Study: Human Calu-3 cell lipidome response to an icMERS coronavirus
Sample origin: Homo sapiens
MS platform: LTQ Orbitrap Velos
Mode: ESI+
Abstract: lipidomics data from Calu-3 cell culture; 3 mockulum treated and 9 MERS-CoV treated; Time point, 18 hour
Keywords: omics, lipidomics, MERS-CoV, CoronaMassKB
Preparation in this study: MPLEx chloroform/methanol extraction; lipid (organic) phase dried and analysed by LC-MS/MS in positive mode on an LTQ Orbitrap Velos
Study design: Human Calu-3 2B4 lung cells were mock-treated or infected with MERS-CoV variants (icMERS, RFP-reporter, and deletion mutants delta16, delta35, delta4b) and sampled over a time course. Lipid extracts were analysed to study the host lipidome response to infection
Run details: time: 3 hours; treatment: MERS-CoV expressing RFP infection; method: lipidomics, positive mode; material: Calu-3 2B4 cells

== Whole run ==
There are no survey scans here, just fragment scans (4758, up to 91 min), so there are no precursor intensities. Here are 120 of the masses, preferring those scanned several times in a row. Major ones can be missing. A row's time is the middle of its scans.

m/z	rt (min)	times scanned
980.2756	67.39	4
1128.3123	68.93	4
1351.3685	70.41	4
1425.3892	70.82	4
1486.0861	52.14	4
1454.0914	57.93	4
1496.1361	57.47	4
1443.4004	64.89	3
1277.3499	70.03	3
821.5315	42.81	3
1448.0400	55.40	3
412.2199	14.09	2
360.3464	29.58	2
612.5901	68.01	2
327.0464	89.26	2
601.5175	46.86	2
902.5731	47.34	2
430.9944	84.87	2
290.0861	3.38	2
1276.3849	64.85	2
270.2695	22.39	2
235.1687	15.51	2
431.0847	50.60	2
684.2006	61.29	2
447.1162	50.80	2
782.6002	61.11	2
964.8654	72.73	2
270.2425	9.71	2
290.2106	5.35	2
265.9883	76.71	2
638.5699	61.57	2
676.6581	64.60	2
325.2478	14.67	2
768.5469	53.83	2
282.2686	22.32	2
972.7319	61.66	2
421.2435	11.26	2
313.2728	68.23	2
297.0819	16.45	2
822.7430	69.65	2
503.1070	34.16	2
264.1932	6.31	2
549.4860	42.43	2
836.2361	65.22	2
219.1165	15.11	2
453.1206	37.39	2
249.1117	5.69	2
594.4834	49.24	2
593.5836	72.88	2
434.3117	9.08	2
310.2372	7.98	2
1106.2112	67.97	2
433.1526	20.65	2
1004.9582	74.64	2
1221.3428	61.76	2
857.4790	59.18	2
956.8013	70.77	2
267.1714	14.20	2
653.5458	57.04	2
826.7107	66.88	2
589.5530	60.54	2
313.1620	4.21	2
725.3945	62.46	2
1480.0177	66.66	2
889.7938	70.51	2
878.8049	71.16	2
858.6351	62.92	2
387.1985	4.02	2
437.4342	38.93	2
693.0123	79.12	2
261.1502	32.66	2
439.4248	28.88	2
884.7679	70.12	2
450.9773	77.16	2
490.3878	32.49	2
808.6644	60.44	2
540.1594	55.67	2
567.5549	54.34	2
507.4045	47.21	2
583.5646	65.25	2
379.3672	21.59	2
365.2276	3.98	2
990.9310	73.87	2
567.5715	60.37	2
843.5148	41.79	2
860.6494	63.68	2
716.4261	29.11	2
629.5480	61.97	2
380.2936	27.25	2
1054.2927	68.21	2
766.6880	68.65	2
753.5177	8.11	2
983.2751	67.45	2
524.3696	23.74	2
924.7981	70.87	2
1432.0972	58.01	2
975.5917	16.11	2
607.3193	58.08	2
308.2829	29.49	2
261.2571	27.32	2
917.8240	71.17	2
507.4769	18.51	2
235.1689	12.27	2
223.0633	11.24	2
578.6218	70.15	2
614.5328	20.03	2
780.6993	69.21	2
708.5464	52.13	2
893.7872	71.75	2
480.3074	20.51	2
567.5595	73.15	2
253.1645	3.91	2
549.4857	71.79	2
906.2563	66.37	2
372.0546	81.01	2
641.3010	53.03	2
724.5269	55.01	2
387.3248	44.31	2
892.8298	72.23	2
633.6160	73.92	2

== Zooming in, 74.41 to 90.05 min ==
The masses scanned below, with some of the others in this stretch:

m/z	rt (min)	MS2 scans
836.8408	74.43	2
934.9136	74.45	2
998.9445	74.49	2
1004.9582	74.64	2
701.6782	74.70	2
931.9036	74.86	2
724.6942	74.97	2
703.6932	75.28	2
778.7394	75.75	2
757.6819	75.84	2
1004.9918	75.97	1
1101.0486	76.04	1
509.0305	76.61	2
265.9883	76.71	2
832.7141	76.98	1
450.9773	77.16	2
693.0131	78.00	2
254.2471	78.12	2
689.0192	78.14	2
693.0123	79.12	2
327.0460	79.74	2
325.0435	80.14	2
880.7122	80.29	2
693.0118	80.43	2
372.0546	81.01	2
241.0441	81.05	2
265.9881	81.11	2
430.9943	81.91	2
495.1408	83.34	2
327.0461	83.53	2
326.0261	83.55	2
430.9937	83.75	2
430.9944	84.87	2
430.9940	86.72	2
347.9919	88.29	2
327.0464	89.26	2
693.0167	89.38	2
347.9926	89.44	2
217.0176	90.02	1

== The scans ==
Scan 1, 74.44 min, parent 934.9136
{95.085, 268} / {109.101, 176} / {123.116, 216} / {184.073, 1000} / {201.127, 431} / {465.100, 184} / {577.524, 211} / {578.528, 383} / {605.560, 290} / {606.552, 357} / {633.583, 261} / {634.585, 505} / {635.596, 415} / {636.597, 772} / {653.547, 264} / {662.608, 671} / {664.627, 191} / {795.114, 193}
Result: Low-mass fragments fit 123.116 C9H15+, 109.101 C8H13+, 95.085 C7H11+.

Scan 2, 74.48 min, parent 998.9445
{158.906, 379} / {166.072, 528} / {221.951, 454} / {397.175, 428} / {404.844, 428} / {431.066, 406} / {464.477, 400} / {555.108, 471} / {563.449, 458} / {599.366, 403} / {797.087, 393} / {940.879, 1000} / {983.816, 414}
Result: Tentative composition C65H124NO5+. A better scan would help confirm this.

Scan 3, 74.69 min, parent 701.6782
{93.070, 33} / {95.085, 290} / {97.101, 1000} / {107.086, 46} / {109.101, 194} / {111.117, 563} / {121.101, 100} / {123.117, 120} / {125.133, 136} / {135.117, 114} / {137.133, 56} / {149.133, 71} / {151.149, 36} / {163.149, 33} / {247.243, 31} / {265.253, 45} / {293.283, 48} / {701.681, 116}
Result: Formula candidates: C47H89O3+, score 0.90. If right, neutral C47H88O3, [M+H]+. Under C47H89O3+: fragments: 293.283 C20H37O+, 265.253 C18H33O+, 149.133 C11H17+, 137.133 C10H17+, 135.117 C10H15+, 125.133 C9H17+, 123.117 C9H15+, 121.101 C9H13+, 111.117 C8H15+, 109.101 C8H13+, 107.086 C8H11+, 97.101 C7H13+, 95.085 C7H11+.

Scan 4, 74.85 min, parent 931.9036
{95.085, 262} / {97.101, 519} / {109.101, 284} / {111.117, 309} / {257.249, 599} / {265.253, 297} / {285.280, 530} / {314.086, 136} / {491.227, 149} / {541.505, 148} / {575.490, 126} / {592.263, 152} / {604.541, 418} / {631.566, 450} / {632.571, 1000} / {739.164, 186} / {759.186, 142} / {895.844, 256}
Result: Tentative composition C61H119O5+. A better scan would help confirm this. Estimated probability 0.72.
Peak assignments: 604.541 C39H72O4+•; 285.280 C18H37O2+; 265.253 C18H33O+; 257.249 C16H33O2+; 111.117 C8H15+; 109.101 C8H13+; 97.101 C7H13+; 95.085 C7H11+

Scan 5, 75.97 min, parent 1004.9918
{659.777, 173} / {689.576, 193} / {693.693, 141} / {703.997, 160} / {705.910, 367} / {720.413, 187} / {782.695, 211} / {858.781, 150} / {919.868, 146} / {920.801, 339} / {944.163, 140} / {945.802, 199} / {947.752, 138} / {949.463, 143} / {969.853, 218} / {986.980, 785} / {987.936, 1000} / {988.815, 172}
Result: Tentative composition C65H130NO5+.

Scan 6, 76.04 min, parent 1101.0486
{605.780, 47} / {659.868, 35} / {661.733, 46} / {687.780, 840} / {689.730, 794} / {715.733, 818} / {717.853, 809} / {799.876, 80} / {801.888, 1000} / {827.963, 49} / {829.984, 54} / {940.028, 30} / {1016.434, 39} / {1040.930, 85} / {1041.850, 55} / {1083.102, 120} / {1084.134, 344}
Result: Tentative composition C71H138NO6+.

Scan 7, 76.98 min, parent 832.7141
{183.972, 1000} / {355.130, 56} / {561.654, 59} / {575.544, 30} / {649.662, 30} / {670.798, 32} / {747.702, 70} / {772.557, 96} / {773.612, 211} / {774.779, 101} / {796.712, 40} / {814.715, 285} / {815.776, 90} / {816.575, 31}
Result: Tentative composition C48H99NO7P+. Much of the strong signal is not assigned to this ion.

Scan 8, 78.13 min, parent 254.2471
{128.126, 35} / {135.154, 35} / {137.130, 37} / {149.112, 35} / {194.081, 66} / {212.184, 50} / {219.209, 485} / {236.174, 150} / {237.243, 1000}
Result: Ion formula C16H32NO+; adduct and structure open. A better scan would help confirm this.

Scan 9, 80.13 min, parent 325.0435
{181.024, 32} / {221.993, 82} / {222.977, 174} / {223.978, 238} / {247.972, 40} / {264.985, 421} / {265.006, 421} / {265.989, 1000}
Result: Probably not a sample metabolite as such: calcium adduct ion, CaC16H15NO2S+. Estimated probability 0.63.

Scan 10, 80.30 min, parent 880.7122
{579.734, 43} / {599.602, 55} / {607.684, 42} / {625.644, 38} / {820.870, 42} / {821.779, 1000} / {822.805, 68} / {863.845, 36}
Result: Tentative composition C50H100NNaO7P+. A better scan would help confirm this. Much of the strong signal is not assigned to this ion.

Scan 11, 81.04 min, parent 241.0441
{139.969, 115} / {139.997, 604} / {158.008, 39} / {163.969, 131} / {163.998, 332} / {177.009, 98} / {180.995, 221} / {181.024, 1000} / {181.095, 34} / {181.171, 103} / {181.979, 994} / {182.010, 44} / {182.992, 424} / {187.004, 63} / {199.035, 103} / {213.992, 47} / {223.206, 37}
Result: Losses from the precursor: C2H2O to 199.035, C2H4O2 to 181.024.

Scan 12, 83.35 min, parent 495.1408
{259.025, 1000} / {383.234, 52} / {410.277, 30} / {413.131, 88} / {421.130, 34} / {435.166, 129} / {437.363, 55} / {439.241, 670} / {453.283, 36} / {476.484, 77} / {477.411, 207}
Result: Tentative composition C23H25ClN4NaO5+. Another ion of the same compound would help confirm this.

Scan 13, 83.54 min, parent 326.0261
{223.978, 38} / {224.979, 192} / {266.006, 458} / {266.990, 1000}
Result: Formula candidates: C14H7F3NO5+, score 0.32. Losses from the precursor: C2H4O2 to 266.006.

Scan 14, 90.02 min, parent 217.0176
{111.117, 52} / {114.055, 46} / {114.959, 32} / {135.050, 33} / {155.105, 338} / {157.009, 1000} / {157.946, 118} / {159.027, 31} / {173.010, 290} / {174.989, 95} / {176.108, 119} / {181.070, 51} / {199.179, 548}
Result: Losses from the precursor: C3H9N to 157.946.

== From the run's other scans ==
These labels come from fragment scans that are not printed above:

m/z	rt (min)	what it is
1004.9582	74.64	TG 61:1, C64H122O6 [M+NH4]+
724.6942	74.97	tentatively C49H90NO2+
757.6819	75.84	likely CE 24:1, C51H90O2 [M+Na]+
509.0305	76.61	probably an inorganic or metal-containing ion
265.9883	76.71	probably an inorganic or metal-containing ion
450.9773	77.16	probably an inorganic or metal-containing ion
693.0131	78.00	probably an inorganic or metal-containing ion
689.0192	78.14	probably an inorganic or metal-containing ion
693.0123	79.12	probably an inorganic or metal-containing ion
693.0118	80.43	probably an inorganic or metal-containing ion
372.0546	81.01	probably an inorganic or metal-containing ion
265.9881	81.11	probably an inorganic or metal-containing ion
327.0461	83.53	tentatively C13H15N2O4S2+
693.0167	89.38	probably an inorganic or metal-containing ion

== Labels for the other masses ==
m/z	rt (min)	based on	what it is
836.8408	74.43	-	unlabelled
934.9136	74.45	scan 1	unlabelled
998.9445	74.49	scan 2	tentatively C65H124NO5+
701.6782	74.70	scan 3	unlabelled
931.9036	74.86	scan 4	tentatively C61H119O5+
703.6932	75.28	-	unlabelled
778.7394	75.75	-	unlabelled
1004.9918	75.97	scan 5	tentatively C65H130NO5+
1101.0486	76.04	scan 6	tentatively C71H138NO6+
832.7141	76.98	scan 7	tentatively C48H99NO7P+ (the spectrum may be mixed)
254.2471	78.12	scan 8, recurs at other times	probably C16H32NO+ (perhaps background, or a peak's tail)
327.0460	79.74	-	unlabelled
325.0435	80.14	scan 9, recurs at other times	probably a calcium adduct ion (perhaps background, or a peak's tail)
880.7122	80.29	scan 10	tentatively C50H100NNaO7P+ (the spectrum may be mixed)
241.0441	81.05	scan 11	unlabelled
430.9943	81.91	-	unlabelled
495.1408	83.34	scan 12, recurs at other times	tentatively C23H25ClN4NaO5+ (perhaps background, or a peak's tail)
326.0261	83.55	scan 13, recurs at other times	unlabelled (perhaps background, or a peak's tail)
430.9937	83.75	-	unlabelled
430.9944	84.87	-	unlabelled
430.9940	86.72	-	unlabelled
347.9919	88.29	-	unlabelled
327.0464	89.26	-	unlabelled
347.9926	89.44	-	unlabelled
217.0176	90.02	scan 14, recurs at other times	unlabelled (perhaps background, or a peak's tail)